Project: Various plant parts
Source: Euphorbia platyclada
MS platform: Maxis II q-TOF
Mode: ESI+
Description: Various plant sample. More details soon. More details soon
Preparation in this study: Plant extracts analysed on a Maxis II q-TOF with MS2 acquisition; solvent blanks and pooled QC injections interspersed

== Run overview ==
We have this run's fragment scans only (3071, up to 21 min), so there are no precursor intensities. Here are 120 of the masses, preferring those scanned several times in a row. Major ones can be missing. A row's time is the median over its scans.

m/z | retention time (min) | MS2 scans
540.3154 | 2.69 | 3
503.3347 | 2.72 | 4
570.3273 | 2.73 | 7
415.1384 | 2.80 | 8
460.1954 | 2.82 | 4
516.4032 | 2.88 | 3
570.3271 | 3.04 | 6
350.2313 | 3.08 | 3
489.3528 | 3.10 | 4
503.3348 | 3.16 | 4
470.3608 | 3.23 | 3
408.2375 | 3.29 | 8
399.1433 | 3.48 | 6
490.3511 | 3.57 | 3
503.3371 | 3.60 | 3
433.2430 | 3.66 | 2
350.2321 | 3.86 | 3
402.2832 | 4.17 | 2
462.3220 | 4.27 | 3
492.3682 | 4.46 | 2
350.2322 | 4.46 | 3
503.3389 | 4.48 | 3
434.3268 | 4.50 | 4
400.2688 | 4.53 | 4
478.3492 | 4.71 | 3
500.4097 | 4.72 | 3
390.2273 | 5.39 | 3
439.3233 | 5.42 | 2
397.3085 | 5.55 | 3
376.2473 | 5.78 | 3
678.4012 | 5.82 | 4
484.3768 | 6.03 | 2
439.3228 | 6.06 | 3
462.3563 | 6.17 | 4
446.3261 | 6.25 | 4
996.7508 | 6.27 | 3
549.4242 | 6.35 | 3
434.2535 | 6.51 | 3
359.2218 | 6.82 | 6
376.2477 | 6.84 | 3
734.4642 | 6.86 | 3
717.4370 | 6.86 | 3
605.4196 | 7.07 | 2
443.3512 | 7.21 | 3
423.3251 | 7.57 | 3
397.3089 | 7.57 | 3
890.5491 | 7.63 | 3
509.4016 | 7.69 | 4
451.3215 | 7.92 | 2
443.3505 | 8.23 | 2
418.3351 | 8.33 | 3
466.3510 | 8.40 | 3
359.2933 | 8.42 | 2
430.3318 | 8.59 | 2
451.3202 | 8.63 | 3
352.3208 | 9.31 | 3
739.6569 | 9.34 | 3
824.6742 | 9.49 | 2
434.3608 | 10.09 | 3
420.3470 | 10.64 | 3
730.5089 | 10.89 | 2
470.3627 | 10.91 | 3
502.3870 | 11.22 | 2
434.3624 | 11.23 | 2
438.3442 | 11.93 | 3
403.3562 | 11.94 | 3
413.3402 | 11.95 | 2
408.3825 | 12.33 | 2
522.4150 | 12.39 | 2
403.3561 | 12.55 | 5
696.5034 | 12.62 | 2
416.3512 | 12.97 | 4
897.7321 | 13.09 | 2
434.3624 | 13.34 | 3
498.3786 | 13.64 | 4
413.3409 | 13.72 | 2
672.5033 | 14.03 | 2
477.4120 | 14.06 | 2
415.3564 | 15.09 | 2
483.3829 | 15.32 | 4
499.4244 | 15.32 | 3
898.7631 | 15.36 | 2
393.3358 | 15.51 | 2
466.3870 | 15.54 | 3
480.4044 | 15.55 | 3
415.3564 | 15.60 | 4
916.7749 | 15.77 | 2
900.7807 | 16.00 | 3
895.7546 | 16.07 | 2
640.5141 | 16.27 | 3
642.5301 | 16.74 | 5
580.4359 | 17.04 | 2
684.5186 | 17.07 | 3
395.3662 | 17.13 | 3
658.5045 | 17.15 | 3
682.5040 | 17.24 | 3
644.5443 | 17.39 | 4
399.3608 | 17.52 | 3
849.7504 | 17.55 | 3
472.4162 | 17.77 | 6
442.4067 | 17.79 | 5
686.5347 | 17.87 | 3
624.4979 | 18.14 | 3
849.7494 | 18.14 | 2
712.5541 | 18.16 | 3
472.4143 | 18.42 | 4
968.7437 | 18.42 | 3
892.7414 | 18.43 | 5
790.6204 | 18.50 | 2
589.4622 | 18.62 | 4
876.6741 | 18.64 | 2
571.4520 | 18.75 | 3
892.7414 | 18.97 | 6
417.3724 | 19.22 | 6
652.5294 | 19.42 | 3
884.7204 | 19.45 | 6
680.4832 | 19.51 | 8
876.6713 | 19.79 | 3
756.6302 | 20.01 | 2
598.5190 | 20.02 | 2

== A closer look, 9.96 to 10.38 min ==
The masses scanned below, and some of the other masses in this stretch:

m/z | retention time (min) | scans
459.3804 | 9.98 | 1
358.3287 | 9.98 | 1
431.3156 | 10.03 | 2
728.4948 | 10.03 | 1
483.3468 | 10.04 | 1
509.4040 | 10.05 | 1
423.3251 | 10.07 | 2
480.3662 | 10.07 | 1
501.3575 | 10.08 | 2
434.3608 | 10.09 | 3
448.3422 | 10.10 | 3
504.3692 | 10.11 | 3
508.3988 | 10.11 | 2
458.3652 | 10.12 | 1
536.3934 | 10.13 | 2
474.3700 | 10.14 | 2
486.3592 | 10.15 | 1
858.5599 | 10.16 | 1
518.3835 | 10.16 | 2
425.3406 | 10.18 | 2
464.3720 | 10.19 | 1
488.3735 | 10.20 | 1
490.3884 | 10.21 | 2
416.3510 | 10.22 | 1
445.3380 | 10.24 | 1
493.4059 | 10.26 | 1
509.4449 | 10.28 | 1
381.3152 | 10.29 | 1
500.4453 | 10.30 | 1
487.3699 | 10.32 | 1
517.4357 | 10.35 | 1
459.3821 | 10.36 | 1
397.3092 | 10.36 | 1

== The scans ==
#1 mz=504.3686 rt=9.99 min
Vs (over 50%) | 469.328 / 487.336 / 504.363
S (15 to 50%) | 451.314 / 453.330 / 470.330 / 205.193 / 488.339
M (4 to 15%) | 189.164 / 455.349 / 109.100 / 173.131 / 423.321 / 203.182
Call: Ion C30H50NO5+, likely [M+NH4]+ of C30H46O5; structure open.
Peak formulas, by exact mass:
  504.363 precursor
  487.336 C30H47O5+ (NH3 lost)
  469.328 C30H45O4+ (H2O + NH3 lost)
  423.321 C29H43O2+
  173.131 C13H17+
  109.100 C8H13+

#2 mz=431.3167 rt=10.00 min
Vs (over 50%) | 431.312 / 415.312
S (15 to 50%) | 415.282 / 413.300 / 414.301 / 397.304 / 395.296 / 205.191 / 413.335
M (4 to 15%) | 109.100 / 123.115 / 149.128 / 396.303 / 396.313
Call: Best ion formula, uncertain: C27H43O4+.

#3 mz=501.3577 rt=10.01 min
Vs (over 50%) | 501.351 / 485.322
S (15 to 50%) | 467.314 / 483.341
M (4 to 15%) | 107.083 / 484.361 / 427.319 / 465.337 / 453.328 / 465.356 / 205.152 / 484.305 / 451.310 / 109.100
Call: Best ion formula, uncertain: C31H49O5+.
Peak formulas, by exact mass:
  501.351 precursor
  485.322 C30H45O5+ (CH4 lost)
  483.341 C31H47O4+ (H2O lost)
  467.314 C30H43O4+
  465.337 C31H45O3+ (2 H2O lost)
  427.319 C28H43O3+ (C3H6O2 lost)
  109.100 C8H13+

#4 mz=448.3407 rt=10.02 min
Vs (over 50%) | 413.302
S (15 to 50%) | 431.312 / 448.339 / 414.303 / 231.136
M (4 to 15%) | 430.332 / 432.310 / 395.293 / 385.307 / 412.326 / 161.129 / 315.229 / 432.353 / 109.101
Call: Ion C27H46NO4+, likely [M+NH4]+ of C27H42O4; structure open.
Peak formulas, by exact mass:
  448.339 precursor
  432.310 C26H42NO4+ (CH4 lost)
  431.312 C27H43O4+ (NH3 lost)
  430.332 C27H44NO3+ (H2O lost)
  414.303 C26H40NO3+
  413.302 C27H41O3+ (H2O + NH3 lost)
  395.293 C27H39O2+ (2 H2O + NH3 lost)
  385.307 C26H41O2+ (CH5NO2 lost)
  315.229 C21H31O2+
  231.136 C15H19O2+
  109.101 C8H13+

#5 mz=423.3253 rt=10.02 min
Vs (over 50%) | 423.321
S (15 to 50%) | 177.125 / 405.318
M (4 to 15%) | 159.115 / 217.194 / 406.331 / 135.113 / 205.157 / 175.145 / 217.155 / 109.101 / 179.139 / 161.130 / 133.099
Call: Best ion formula, uncertain: C29H43O2+.
Peak formulas, by exact mass:
  423.321 precursor
  405.318 C29H41O+ (H2O lost)
  205.157 C14H21O+
  177.125 C12H17O+
  159.115 C12H15+
  109.101 C8H13+

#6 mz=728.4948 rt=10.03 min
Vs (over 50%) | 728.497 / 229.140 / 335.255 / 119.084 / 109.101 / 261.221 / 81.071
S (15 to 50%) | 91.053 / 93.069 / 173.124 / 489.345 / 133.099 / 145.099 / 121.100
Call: Best ion formula, uncertain: C39H70NO11+. This scan alone may not settle the call.
Peak formulas, by exact mass:
  728.497 precursor
  489.345 C26H49O8+
  335.255 C21H35O3+
  261.221 C18H29O+
  145.099 C11H13+
  119.084 C9H11+
  109.101 C8H13+
  93.069 C7H9+
  91.053 C7H7+
  81.071 C6H9+

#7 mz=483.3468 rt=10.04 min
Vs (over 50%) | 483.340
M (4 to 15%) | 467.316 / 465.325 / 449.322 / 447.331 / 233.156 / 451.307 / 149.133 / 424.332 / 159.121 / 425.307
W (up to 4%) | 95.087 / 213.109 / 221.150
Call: Best ion formula, uncertain: C31H47O4+. Possibly formed in the source.

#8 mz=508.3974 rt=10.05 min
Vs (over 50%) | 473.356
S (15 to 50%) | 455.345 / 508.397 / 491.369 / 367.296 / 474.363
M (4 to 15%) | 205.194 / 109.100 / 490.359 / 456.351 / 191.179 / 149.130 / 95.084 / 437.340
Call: Ion C30H54NO5+, likely [M+NH4]+ of C30H50O5; structure open.
Peak formulas, by exact mass:
  508.397 precursor
  491.369 C30H51O5+ (NH3 lost)
  473.356 C30H49O4+ (H2O + NH3 lost)
  437.340 C30H45O2+
  109.100 C8H13+
  95.084 C7H11+

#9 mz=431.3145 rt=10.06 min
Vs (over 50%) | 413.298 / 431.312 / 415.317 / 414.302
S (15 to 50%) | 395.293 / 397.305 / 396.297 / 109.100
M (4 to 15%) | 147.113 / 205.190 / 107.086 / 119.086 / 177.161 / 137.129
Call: Best ion formula, uncertain: C27H43O4+. Another ion of the same compound would help confirm this.

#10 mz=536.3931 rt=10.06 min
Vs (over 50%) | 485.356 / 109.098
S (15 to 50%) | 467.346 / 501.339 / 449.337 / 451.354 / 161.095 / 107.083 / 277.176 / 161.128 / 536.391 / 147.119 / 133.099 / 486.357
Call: Best ion formula, uncertain: C31H54NO6+. Some main peaks are unassigned, so the spectrum may be mixed.

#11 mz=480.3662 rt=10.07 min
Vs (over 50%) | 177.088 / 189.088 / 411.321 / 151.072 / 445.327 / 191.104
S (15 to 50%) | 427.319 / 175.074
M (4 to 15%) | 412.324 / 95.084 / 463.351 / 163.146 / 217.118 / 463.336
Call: Mass differences fit NH3 to 463.336, H2O + NH3 to 445.327.

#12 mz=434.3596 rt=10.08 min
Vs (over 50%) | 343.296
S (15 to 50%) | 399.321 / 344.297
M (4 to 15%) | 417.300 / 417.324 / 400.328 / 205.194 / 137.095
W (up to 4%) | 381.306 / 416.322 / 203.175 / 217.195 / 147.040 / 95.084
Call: Ion C27H48NO3+, likely [M+NH4]+ of C27H44O3; structure open.
Peak formulas, by exact mass:
  399.321 C27H43O2+ (H2O + NH3 lost)
  343.296 C24H39O+ (C3H9NO2 lost)
  137.095 C9H13O+

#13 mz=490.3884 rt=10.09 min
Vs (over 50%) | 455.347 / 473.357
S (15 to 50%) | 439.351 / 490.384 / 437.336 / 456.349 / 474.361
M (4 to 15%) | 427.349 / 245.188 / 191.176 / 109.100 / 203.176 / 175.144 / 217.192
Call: Ion C30H52NO4+, likely [M+NH4]+ of C30H48O4; structure open.
Peak formulas, by exact mass:
  490.384 precursor
  473.357 C30H49O4+ (NH3 lost)
  455.347 C30H47O3+ (H2O + NH3 lost)
  437.336 C30H45O2+ (2 H2O + NH3 lost)
  245.188 C17H25O+
  109.100 C8H13+

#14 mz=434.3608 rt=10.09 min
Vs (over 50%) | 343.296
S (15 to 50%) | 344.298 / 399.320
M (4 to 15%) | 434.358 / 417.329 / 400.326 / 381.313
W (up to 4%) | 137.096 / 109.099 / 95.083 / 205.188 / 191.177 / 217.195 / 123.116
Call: Ion C27H48NO3+, likely [M+NH4]+ of C27H44O3; structure open.
Peak formulas, by exact mass:
  434.358 precursor
  381.313 C27H41O+ (2 H2O + NH3 lost)
  343.296 C24H39O+ (C3H9NO2 lost)

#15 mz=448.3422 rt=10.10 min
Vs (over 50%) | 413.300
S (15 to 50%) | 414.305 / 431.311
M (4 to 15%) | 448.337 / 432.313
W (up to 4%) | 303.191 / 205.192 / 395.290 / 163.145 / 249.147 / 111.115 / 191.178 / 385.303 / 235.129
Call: Ion C27H46NO4+, likely [M+NH4]+ of C27H42O4; structure open.
Peak formulas, by exact mass:
  448.337 precursor
  431.311 C27H43O4+ (NH3 lost)
  413.300 C27H41O3+ (H2O + NH3 lost)

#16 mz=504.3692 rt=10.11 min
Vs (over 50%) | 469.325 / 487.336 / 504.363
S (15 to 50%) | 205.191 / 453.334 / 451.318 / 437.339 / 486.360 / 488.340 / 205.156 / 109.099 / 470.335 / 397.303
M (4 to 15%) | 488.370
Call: Best ion formula, uncertain: C30H50NO5+.
Peak formulas, by exact mass:
  504.363 precursor
  487.336 C30H47O5+ (NH3 lost)
  486.360 C30H48NO4+ (H2O lost)
  469.325 C30H45O4+ (H2O + NH3 lost)
  451.318 C30H43O3+ (2 H2O + NH3 lost)

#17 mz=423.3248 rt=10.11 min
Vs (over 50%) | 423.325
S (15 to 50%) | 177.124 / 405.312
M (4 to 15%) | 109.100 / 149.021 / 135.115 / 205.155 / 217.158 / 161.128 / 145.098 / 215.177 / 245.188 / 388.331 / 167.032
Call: Best ion formula, uncertain: C29H43O2+. Possibly formed in the source.

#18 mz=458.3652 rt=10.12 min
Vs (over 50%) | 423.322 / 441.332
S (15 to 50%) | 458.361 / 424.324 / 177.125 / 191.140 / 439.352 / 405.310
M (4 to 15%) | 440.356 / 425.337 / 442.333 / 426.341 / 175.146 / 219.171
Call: Ion C29H48NO3+, likely [M+NH4]+ of C29H44O3; structure open.
Peak formulas, by exact mass:
  458.361 precursor
  441.332 C29H45O3+ (NH3 lost)
  440.356 C29H46NO2+ (H2O lost)
  423.322 C29H43O2+ (H2O + NH3 lost)
  405.310 C29H41O+ (2 H2O + NH3 lost)
  191.140 C13H19O+
  175.146 C13H19+

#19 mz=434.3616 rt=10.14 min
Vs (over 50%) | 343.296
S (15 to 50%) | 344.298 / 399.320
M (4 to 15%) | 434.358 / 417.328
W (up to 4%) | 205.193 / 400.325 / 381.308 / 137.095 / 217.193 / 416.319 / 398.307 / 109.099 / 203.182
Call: Ion C27H48NO3+, likely [M+NH4]+ of C27H44O3; structure open.
Peak formulas, by exact mass:
  434.358 precursor
  399.320 C27H43O2+ (H2O + NH3 lost)
  343.296 C24H39O+ (C3H9NO2 lost)

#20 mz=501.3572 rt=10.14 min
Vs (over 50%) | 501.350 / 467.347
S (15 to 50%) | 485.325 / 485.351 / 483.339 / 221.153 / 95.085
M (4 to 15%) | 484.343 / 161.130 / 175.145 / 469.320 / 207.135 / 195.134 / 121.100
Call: Unknown.

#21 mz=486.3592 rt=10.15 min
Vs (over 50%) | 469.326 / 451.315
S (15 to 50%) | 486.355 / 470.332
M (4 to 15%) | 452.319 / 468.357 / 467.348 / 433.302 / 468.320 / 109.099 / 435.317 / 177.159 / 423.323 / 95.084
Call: Best ion formula, uncertain: C28H49NNaO4+. Another ion of the same compound would help confirm this.
Peak formulas, by exact mass:
  486.355 precursor
  469.326 C28H46NaO4+ (NH3 lost)
  423.323 C27H44NaO2+ (CH5NO2 lost)

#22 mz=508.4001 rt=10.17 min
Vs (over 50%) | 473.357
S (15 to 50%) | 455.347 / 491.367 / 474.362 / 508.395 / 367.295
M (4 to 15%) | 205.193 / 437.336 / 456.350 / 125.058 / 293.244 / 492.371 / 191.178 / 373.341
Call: Ion C30H54NO5+, likely [M+NH4]+ of C30H50O5; structure open.
Peak formulas, by exact mass:
  508.395 precursor
  491.367 C30H51O5+ (NH3 lost)
  473.357 C30H49O4+ (H2O + NH3 lost)
  455.347 C30H47O3+ (2 H2O + NH3 lost)
  437.336 C30H45O2+
  373.341 C26H45O+
  293.244 C19H33O2+
  125.058 C7H9O2+

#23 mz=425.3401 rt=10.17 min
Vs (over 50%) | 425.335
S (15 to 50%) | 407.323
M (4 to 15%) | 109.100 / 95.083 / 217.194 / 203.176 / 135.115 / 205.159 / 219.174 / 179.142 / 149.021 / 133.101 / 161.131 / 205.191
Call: Best ion formula, uncertain: C29H45O2+.
Peak formulas, by exact mass:
  219.174 C15H23O+
  205.159 C14H21O+
  179.142 C12H19O+
  135.115 C10H15+
  109.100 C8H13+

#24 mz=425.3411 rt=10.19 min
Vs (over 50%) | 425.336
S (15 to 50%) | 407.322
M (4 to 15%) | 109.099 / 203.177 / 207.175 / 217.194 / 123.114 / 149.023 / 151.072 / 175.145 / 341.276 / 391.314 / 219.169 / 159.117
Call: Best ion formula, uncertain: C29H45O2+.

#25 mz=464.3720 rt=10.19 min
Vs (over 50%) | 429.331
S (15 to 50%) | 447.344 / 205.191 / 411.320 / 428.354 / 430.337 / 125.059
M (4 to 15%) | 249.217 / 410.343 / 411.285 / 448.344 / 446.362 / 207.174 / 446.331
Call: The ion is C28H50NO4+.
Peak formulas, by exact mass:
  447.344 C28H47O4+ (NH3 lost)
  446.362 C28H48NO3+ (H2O lost)
  429.331 C28H45O3+ (H2O + NH3 lost)
  428.354 C28H46NO2+ (2 H2O lost)
  410.343 C28H44NO+ (3 H2O lost)
  207.174 C14H23O+
  125.059 C7H9O2+

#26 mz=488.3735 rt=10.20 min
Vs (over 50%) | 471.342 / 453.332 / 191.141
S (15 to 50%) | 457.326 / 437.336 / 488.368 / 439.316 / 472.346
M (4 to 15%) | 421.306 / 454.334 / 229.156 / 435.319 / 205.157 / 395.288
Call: Ion C30H50NO4+, likely [M+NH4]+ of C30H46O4; structure open.
Possible structures for C30H46O4 [M+NH4]+ (probability):
  enoxolone, CC1(C(=O)O)CCC2(C)CCC3(C)C(=CC(=O)C4C5(C)CCC(O)C(C)(C)C5CCC43C)C2C1: 10%
  none of these: 90%
Peak formulas, by exact mass:
  488.368 precursor
  471.342 C30H47O4+ (NH3 lost)
  457.326 C29H45O4+ (CH5N lost)
  453.332 C30H45O3+ (H2O + NH3 lost)
  439.316 C29H43O3+
  421.306 C29H41O2+
  229.156 C16H21O+
  205.157 C14H21O+
  191.141 C13H19O+

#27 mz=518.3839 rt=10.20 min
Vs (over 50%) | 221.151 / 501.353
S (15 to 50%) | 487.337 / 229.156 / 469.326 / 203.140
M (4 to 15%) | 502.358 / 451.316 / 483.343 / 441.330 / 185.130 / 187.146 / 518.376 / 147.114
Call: Ion C31H52NO5+, likely [M+NH4]+ of C31H48O5; structure open. This scan alone may not settle the call.
Peak formulas, by exact mass:
  501.353 C31H49O5+ (NH3 lost)
  487.337 C30H47O5+ (CH5N lost)
  483.343 C31H47O4+ (H2O + NH3 lost)
  469.326 C30H45O4+
  451.316 C30H43O3+
  441.330 C29H45O3+ (C2H7NO2 lost)
  229.156 C16H21O+
  221.151 C14H21O2+
  187.146 C14H19+
  185.130 C14H17+

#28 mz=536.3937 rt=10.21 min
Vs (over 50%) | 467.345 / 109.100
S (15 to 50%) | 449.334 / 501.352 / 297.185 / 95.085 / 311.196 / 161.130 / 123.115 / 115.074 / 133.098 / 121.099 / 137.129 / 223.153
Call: Best ion formula, uncertain: C31H54NO6+.
Possible structures for C31H50O6 [M+NH4]+ (probability):
  CC(=O)OC1CC2(C)C(CC(O)C3C4(C)CCC(O)C(C)C4CCC32C)C1C(CCC=C(C)C)C(=O)O: 29%
  CCC(=O)OC1CC2(C)C(CC(O)C3C4(C)CCC(O)C(C)C4CCC32C)C1C(CC=C(C)C)C(=O)O: 4%
  none of these: 67%
Peak formulas, by exact mass:
  501.352 C31H49O5+ (H2O + NH3 lost)
  223.153 C10H23O5+
  115.074 C6H11O2+
  109.100 C8H13+
  95.085 C7H11+

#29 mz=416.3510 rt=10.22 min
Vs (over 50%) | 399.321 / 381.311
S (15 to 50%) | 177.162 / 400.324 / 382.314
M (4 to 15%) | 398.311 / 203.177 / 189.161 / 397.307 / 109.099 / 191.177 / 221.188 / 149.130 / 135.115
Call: Ion C27H46NO2+, likely [M+NH4]+ of C27H42O2; structure open.
Peak formulas, by exact mass:
  399.321 C27H43O2+ (NH3 lost)
  381.311 C27H41O+ (H2O + NH3 lost)
  221.188 C15H25O+
  135.115 C10H15+
  109.099 C8H13+

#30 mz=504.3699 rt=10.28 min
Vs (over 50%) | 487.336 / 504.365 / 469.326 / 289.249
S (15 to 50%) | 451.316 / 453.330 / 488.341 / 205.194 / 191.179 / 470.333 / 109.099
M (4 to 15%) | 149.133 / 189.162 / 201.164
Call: Best ion formula, uncertain: C30H50NO5+.
Peak formulas, by exact mass:
  504.365 precursor
  487.336 C30H47O5+ (NH3 lost)
  469.326 C30H45O4+ (H2O + NH3 lost)
  451.316 C30H43O3+ (2 H2O + NH3 lost)
  289.249 C20H33O+
  201.164 C15H21+

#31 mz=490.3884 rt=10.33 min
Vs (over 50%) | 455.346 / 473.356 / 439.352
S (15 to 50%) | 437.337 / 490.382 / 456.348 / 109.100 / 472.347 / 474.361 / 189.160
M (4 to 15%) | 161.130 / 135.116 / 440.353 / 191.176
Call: Ion C30H52NO4+, likely [M+NH4]+ of C30H48O4; structure open.
Peak formulas, by exact mass:
  490.382 precursor
  473.356 C30H49O4+ (NH3 lost)
  455.346 C30H47O3+ (H2O + NH3 lost)
  437.337 C30H45O2+ (2 H2O + NH3 lost)
  135.116 C10H15+
  109.100 C8H13+

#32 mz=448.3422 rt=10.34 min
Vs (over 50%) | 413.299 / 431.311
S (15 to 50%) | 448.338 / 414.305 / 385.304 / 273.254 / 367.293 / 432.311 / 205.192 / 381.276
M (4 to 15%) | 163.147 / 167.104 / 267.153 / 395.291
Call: Best ion formula, uncertain: C27H46NO4+.
Peak formulas, by exact mass:
  448.338 precursor
  431.311 C27H43O4+ (NH3 lost)
  413.299 C27H41O3+ (H2O + NH3 lost)
  395.291 C27H39O2+ (2 H2O + NH3 lost)
  381.276 C26H37O2+
  273.254 C20H33+
  163.147 C12H19+

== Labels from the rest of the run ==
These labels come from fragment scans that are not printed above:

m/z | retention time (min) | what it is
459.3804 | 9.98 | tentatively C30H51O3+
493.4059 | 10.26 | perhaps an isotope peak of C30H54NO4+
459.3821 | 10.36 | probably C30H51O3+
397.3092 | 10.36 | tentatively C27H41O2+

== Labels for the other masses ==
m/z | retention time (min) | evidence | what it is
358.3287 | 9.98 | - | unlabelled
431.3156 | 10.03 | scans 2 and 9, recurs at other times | tentatively C27H43O4+ (perhaps background, or a peak's tail)
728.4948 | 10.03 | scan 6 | tentatively C39H70NO11+
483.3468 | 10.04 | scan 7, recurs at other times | tentatively C31H47O4+ (perhaps background, or a peak's tail)
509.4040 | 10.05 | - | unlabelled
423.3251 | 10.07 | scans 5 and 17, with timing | probably [M+H-H2O]+ of the molecule that gives 458.3652 (C29H44O3)
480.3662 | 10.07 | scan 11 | unlabelled
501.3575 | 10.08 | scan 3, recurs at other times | tentatively C31H49O5+ (perhaps background, or a peak's tail)
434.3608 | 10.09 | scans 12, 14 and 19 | probably C27H44O3 [M+NH4]+
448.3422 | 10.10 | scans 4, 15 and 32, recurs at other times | probably C27H42O4 [M+NH4]+ (perhaps background, or a peak's tail)
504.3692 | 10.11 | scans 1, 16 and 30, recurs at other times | probably C30H46O5 [M+NH4]+ (perhaps background, or a peak's tail)
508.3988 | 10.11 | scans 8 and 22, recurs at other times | probably C30H50O5 [M+NH4]+ (perhaps background, or a peak's tail)
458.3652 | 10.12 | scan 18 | probably C29H44O3 [M+NH4]+
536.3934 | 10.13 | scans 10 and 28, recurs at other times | tentatively C31H54NO6+ (the spectrum may be mixed) (perhaps background, or a peak's tail)
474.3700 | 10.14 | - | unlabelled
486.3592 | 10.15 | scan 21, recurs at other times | tentatively C28H49NNaO4+ (perhaps background, or a peak's tail)
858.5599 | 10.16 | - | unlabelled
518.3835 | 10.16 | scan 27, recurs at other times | probably C31H48O5 [M+NH4]+ (perhaps background, or a peak's tail)
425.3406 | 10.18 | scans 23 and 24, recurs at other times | tentatively C29H45O2+ (perhaps background, or a peak's tail)
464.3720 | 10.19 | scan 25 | C28H50NO4+
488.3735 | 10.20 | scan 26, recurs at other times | probably C30H46O4 [M+NH4]+ (perhaps background, or a peak's tail)
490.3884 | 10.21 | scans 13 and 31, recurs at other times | probably C30H48O4 [M+NH4]+ (perhaps background, or a peak's tail)
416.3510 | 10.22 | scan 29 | probably C27H42O2 [M+NH4]+
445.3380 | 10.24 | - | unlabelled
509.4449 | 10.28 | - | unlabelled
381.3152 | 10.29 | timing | probably [M+H-H2O]+ of the molecule that gives 416.3510 (C27H42O2)
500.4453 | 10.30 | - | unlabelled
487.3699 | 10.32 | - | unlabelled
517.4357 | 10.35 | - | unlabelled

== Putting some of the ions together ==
- At 10.12 min, 2 masses probably come from one molecule, C29H44O3: 458.3652 [M+NH4]+ and 423.3251 [M+H-H2O]+.
- At 10.22 min, 2 masses probably come from one molecule, C27H42O2: 416.3510 [M+NH4]+ and 381.3152 [M+H-H2O]+.